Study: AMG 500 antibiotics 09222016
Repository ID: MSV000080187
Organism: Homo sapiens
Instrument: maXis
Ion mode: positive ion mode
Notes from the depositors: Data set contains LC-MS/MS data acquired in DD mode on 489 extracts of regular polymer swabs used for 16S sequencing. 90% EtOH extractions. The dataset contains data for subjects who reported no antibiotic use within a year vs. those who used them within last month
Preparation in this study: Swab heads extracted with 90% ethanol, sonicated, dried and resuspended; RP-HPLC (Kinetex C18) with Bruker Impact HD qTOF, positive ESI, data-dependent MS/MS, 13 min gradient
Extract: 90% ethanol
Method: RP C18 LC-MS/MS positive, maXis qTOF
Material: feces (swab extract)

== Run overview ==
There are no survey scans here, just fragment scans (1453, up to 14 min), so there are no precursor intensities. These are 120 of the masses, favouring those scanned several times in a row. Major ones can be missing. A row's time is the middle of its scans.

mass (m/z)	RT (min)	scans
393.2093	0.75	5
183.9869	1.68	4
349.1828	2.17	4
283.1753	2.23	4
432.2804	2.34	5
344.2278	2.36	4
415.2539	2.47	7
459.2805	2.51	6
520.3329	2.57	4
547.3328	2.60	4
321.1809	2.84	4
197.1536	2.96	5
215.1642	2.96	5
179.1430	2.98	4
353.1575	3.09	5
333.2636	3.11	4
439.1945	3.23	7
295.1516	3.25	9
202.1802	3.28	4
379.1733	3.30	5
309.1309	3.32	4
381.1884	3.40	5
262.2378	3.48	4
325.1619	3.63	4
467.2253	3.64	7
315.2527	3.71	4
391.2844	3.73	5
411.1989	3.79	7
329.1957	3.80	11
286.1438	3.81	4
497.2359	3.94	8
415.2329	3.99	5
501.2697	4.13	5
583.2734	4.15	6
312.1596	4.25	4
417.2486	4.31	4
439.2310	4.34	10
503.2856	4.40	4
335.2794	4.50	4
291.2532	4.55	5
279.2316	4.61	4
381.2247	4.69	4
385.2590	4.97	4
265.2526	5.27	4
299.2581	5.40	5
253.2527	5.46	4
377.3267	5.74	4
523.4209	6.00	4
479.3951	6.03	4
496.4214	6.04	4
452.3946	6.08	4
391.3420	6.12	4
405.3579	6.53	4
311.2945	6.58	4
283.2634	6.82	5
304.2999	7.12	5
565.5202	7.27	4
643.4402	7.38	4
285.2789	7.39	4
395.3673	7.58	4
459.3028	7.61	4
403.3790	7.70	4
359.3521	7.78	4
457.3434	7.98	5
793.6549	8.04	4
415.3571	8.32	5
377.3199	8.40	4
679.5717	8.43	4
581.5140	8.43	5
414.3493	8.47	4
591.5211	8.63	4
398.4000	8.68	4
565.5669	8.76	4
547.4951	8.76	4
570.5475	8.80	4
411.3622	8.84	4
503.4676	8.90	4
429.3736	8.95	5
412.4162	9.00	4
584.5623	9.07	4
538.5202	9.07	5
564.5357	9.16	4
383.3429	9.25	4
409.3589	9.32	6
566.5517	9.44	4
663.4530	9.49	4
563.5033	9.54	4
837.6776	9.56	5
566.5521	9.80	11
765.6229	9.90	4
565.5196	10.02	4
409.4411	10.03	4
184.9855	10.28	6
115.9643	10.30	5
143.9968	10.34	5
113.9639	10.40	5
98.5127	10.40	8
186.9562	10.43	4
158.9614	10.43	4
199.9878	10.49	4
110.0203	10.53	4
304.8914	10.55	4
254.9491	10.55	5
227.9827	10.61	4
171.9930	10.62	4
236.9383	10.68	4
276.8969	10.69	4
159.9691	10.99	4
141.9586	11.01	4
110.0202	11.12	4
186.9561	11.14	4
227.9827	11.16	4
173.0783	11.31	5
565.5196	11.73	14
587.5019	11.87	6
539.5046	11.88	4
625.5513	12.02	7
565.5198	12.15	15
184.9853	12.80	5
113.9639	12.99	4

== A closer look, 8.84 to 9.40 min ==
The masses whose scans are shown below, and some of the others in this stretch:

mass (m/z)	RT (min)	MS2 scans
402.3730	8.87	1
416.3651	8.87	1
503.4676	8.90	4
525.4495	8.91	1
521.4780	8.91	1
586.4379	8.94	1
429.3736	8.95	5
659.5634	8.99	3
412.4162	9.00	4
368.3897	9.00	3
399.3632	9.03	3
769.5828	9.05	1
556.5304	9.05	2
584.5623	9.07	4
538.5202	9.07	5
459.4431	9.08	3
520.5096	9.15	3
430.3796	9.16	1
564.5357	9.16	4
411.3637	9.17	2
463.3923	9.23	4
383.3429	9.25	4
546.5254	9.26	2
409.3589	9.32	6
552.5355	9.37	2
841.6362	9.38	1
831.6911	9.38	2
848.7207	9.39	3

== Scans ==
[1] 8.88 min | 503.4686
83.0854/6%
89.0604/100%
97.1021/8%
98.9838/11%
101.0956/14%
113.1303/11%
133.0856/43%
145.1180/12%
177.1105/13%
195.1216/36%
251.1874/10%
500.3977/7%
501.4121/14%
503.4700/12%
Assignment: Small ions: 89.0604 C4H9O2+, 83.0854 C6H11+. Often a marker: 89.0604 (polyethylene glycol unit); isomers are possible.

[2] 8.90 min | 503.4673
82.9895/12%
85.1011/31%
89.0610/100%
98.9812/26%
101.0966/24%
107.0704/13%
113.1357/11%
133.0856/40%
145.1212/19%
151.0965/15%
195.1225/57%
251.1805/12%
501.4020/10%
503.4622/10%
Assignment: Ion formula probably C30H63O5+. Confidence 0.58.
Structure candidates for C30H62O5 [M+H]+, most likely first: 0.38 2-[2-[2-(2-docosoxyethoxy)ethoxy]ethoxy]ethanol, CCCCCCCCCCCCCCCCCCCCCCOCCOCCOCCOCCO | 0.62 something else
Fragment ions: 195.1225: C8H19O5+ | 151.0965: C6H15O4+ | 107.0704: C4H11O3+ | 101.0966: C6H13O+ | 85.1011: C6H13+

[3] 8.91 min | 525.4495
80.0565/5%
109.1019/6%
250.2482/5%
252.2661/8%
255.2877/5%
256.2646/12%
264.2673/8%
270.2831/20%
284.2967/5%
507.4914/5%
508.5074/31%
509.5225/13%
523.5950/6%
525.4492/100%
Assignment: Small ions: 109.1019 C8H13+.

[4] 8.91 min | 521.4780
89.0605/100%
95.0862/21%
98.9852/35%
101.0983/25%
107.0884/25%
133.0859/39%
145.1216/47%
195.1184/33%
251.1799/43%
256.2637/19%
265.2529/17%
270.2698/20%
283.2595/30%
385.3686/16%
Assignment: Small ions: 133.0859 C6H13O3+, 95.0862 C7H11+, 89.0605 C4H9O2+. Often a marker: 133.0859 (polyethylene glycol unit), 89.0605 (polyethylene glycol unit); isomers are possible.

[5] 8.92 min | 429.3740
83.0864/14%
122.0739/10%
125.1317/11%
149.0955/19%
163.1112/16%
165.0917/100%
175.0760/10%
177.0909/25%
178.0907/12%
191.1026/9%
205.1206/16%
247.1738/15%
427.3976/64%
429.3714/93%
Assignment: Ion formula probably C29H49O2+. Confidence 0.59.
Fragment ions: 429.3714: C29H49O2+ precursor | 177.0909: C11H13O2+ | 175.0760: C11H11O2+ | 165.0917: C10H13O2+ | 163.1112: C11H15O+ | 149.0955: C10H13O+ | 125.1317: C9H17+ | 83.0864: C6H11+

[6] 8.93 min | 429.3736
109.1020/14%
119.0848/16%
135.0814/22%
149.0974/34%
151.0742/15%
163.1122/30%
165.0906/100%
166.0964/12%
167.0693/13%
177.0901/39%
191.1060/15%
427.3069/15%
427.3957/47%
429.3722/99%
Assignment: Ion formula probably C29H49O2+. Confidence 0.88.
Fragment ions: 429.3722: C29H49O2+ precursor | 191.1060: C12H15O2+ | 165.0906: C10H13O2+ | 163.1122: C11H15O+ | 135.0814: C9H11O+ | 119.0848: C9H11+ | 109.1020: C8H13+

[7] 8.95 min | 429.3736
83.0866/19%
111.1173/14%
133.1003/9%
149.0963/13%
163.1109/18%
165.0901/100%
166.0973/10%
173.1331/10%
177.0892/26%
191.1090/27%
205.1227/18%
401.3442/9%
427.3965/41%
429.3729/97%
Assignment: Ion formula probably C29H49O2+.

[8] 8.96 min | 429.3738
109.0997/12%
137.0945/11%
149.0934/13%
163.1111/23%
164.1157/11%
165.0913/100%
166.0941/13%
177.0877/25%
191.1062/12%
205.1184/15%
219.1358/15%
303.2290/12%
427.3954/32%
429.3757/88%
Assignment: No confident match or formula.

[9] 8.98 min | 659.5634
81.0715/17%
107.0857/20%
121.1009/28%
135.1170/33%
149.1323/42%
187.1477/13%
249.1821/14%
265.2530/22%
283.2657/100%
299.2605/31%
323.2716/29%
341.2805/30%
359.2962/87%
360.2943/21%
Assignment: Ion formula probably C42H75O5+. This scan alone may not settle the call.

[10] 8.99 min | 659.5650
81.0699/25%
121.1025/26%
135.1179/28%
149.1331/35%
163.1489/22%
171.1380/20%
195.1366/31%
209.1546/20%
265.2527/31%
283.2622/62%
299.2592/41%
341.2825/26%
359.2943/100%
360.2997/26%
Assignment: Small ions: 171.1380 C10H19O2+, 163.1489 C12H19+, 149.1331 C11H17+, 81.0699 C6H9+.

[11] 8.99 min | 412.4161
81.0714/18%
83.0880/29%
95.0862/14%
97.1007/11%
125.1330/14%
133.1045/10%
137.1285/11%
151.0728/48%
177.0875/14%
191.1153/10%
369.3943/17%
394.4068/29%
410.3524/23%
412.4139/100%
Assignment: Mass differences fit H2O to 394.4068. Small ions: 125.1330 C9H17+, 97.1007 C7H13+, 95.0862 C7H11+.

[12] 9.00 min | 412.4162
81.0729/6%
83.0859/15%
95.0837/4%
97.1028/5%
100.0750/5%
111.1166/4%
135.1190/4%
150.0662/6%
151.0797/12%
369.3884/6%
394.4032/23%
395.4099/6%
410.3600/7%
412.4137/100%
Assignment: Small ions: 111.1166 C8H15+, 83.0859 C6H11+.

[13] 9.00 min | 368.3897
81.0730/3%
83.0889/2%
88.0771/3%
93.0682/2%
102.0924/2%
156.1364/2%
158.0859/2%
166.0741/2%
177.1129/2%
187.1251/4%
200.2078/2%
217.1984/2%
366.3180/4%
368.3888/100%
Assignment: Unassigned.

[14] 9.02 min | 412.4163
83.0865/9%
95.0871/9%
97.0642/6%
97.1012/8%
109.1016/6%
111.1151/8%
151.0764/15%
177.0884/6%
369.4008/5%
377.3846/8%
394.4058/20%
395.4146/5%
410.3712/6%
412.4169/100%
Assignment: Mass differences fit H2O to 394.4058. Small ions: 109.1016 C8H13+, 97.1012 C7H13+.

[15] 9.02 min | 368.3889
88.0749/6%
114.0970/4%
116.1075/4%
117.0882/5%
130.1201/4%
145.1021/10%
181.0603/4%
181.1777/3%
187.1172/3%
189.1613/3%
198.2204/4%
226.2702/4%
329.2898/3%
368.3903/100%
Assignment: Small ions: 116.1075 C6H14NO+.

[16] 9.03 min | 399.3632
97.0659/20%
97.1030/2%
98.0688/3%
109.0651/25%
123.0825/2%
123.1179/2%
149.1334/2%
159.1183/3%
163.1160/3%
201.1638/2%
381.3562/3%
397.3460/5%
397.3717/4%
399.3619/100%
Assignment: Composition C28H47O+; not identified further. This scan alone may not settle the call.

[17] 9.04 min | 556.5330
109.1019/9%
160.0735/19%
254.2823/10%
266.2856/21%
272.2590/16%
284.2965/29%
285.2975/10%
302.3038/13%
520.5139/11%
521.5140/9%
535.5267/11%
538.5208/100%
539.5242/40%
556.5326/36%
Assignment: Tentatively the lipid Cer 34:0;O3 (C34H69NO4, [M+H]+). This scan alone may not settle the call. Confidence 0.51.
Fragment ions: 556.5326: C34H70NO4+ precursor | 538.5208: C34H68NO3+ loss of H2O | 272.2590: C16H34NO2+ | 266.2856: C18H36N+ | 109.1019: C8H13+

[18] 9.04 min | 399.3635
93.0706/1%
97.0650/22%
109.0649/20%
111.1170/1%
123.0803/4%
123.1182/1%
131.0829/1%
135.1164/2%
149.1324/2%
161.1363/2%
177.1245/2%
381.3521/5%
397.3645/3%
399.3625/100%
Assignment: Tentatively campest-4-en-3-one, CC(C)C(C)CCC(C)C1CCC2C3CCC4=CC(=O)CCC4(C)C3CCC12C (C28H46O, [M+H]+). Confidence 0.66. Likely class: Steroids and steroid derivatives.
Structure candidates for C28H46O [M+H]+, most likely first: 0.66 campest-4-en-3-one, CC(C)C(C)CCC(C)C1CCC2C3CCC4=CC(=O)CCC4(C)C3CCC12C | 0.03 CCC(C)CCCC(C)C1CCC2C3CCC4=CC(=O)CCC4(C)C3CCC12C | 0.31 something else
Fragment ions: 399.3625: C28H47O+ precursor | 381.3521: C28H45+ loss of H2O | 149.1324: C11H17+ | 135.1164: C10H15+ | 123.0803: C8H11O+ | 111.1170: C8H15+ | 109.0649: C7H9O+ | 97.0650: C6H9O+ | 93.0706: C7H9+

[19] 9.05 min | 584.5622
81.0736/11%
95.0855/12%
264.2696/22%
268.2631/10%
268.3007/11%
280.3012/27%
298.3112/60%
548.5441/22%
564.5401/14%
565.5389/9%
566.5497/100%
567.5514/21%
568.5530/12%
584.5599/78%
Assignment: Ion C36H74NO4+, likely [M+H]+ of C36H73NO4; structure open. Confidence 0.89. Likely class: Sphingolipids.
Fragment ions: 584.5599: C36H74NO4+ precursor | 566.5497: C36H72NO3+ loss of H2O | 298.3112: C19H40NO+ | 280.3012: C19H38N+ | 268.3007: C18H38N+ | 268.2631: C17H34NO+ | 264.2696: C18H34N+ | 95.0855: C7H11+

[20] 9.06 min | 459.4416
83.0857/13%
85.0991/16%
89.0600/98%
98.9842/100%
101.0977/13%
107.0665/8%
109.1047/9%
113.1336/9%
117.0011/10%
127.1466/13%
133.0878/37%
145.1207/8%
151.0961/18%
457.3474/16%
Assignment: Ion formula probably C28H59O4+. Some main peaks are unassigned, so the spectrum may be mixed.

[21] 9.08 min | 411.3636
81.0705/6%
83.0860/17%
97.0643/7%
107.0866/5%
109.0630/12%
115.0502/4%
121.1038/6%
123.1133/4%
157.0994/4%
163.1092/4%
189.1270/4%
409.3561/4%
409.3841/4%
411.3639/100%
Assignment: Ion formula probably C29H47O+. This scan alone may not settle the call.

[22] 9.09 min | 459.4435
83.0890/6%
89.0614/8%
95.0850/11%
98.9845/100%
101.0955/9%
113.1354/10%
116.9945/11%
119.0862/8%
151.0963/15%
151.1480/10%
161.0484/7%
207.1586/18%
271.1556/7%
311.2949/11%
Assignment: Small ions: 151.1480 C11H19+, 119.0862 C9H11+, 95.0850 C7H11+.

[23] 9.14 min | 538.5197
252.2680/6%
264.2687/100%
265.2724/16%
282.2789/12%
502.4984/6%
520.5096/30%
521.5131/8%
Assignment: Level 3: Cer 18:1;O2/16:0 | C34H67NO3 | [M+H]+. Double-bond positions are not determined.
Fragment ions: 520.5096: C34H66NO2+ loss of H2O | 502.4984: C34H64NO+ loss of 2 H2O | 282.2789: C18H36NO+ | 264.2687: C18H34N+ | 252.2680: C17H34N+

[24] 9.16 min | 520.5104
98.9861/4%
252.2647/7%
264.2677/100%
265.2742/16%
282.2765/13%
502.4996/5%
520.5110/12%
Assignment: Elutes with scan 23, and together they fit one molecule, C34H67NO3, as [M+H]+ there and [M+H-H2O]+ here. The ion is then C34H66NO2+.
Fragment ions: 520.5110: C34H66NO2+ precursor | 502.4996: C34H64NO+ loss of H2O | 264.2677: C18H34N+

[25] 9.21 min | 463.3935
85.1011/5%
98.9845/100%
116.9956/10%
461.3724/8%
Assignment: Ion formula probably C26H56O4P+. Confidence 0.77.
Fragment ions: 98.9845: H4O4P+ | 85.1011: C6H13+

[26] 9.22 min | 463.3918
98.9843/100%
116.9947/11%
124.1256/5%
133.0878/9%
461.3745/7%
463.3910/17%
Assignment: Ion formula probably C26H56O4P+. Confidence 0.51.
Fragment ions: 463.3910: C26H56O4P+ precursor | 98.9843: H4O4P+

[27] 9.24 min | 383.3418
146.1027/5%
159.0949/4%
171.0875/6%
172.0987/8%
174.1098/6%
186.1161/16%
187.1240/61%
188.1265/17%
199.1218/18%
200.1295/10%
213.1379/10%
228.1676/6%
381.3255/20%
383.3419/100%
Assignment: Ion formula probably C26H43N2+. This scan alone may not settle the call. Confidence 0.89.
Fragment ions: 383.3419: C26H43N2+ precursor | 213.1379: C14H17N2+ | 187.1240: C12H15N2+ | 186.1161: C12H14N2+• | 172.0987: C11H12N2+•

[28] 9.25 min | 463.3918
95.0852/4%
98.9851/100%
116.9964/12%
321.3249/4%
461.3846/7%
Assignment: Ion formula probably C26H56O4P+. This scan alone may not settle the call. Confidence 0.75.
Fragment ions: 98.9851: H4O4P+ | 95.0852: C7H11+

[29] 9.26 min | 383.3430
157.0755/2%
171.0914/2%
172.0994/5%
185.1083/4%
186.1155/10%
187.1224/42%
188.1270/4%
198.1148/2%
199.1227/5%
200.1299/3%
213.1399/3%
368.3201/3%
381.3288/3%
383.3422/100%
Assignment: Ion formula probably C26H43N2+. Confidence 0.82.
Fragment ions: 383.3422: C26H43N2+ precursor | 199.1227: C13H15N2+ | 187.1224: C12H15N2+ | 186.1155: C12H14N2+• | 185.1083: C12H13N2+ | 172.0994: C11H12N2+• | 171.0914: C11H11N2+ | 157.0755: C10H9N2+

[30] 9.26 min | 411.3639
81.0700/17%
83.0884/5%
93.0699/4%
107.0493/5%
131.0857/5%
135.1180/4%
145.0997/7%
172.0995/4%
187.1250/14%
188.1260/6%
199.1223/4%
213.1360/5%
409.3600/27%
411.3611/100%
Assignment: Ion formula probably C29H47O+. This scan alone may not settle the call.

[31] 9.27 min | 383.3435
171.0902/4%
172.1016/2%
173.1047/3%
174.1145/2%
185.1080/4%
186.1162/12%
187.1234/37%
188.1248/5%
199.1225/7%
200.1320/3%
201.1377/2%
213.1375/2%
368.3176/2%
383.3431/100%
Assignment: Ion formula probably C26H43N2+. This scan alone may not settle the call. Confidence 0.89.
Fragment ions: 383.3431: C26H43N2+ precursor | 199.1225: C13H15N2+ | 187.1234: C12H15N2+ | 186.1162: C12H14N2+• | 185.1080: C12H13N2+

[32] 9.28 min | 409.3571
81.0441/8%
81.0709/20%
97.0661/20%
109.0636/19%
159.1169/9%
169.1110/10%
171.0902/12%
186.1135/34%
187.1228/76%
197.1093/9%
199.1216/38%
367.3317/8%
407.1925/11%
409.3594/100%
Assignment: Small ions: 159.1169 C12H15+, 81.0441 C4H5N2+.

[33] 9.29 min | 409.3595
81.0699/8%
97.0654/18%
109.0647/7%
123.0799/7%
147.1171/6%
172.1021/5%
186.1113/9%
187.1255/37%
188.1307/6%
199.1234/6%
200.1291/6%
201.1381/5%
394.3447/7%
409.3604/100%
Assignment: Small ions: 147.1171 C11H15+, 109.0647 C7H9O+, 97.0654 C6H9O+, 81.0699 C6H9+.

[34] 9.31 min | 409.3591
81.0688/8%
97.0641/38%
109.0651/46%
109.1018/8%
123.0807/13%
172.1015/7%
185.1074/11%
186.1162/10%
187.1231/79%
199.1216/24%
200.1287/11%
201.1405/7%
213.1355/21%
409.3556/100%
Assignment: Small ions: 123.0807 C8H11O+, 109.1018 C8H13+, 109.0651 C7H9O+.

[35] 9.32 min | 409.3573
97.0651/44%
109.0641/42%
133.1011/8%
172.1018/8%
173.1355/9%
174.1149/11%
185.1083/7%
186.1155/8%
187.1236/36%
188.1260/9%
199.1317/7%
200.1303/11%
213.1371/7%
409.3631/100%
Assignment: Small ions: 133.1011 C10H13+, 97.0651 C6H9O+.

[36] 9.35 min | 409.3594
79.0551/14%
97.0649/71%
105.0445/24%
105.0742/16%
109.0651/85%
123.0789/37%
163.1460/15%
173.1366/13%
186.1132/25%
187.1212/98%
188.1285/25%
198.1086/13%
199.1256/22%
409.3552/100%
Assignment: Small ions: 109.0651 C7H9O+, 105.0445 C6H5N2+, 97.0649 C6H9O+.

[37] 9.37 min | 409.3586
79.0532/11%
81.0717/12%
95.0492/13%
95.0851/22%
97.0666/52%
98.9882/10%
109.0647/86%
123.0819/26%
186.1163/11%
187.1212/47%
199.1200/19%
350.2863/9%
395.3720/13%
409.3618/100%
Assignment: Mass differences fit C3H9N to 350.2863. Small ions: 109.0647 C7H9O+, 95.0851 C7H11+, 95.0492 C6H7O+.

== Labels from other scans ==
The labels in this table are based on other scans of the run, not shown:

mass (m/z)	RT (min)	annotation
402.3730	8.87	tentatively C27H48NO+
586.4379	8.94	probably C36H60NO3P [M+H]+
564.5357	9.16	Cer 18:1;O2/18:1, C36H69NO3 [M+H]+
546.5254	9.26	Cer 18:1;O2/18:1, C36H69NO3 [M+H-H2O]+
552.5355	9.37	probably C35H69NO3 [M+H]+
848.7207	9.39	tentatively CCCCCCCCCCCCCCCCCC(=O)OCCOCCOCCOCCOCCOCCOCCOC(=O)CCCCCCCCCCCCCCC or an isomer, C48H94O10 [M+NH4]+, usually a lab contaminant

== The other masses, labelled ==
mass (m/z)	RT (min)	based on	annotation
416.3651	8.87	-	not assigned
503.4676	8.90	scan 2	tentatively C30H63O5+, in a PEG-type series, so probably a contaminant
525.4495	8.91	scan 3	not assigned
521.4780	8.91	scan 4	not assigned
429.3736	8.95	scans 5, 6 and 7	tentatively C29H49O2+
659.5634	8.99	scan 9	tentatively C42H75O5+
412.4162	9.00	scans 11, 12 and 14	not assigned
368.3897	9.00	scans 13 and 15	not assigned
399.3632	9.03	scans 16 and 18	tentatively campest-4-en-3-one, C28H46O [M+H]+
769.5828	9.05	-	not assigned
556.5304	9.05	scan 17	tentatively Cer 34:0;O3, C34H69NO4 [M+H]+
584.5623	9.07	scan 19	probably C36H73NO4 [M+H]+
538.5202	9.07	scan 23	Cer 18:1;O2/16:0, C34H67NO3 [M+H]+
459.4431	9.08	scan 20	tentatively C28H59O4+ (the spectrum may be mixed), in a PEG-type series, so probably a contaminant
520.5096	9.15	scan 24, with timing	probably [M+H-H2O]+ of the molecule that gives 538.5202 (Cer 18:1;O2/16:0)
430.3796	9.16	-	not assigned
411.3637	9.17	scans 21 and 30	tentatively C29H47O+
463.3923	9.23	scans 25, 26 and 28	tentatively C26H56O4P+
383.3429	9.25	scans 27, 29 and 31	tentatively C26H43N2+
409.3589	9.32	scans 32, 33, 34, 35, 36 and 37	not assigned
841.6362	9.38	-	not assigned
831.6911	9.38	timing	probably [M+H]+ of the molecule that gives 848.7207 (C48H94O10), usually a lab contaminant

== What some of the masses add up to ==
- At 9.07 min, 2 masses probably come from one molecule, Cer 18:1;O2/16:0 (C34H67NO3): 538.5202 [M+H]+ and 520.5096 [M+H-H2O]+.
- At 9.39 min, 2 masses probably come from one molecule, tentatively CCCCCCCCCCCCCCCCCC(=O)OCCOCCOCCOCCOCCOCCOCCOC(=O)CCCCCCCCCCCCCCC or an isomer (C48H94O10), usually a lab contaminant: 848.7207 [M+NH4]+ and 831.6911 [M+H]+.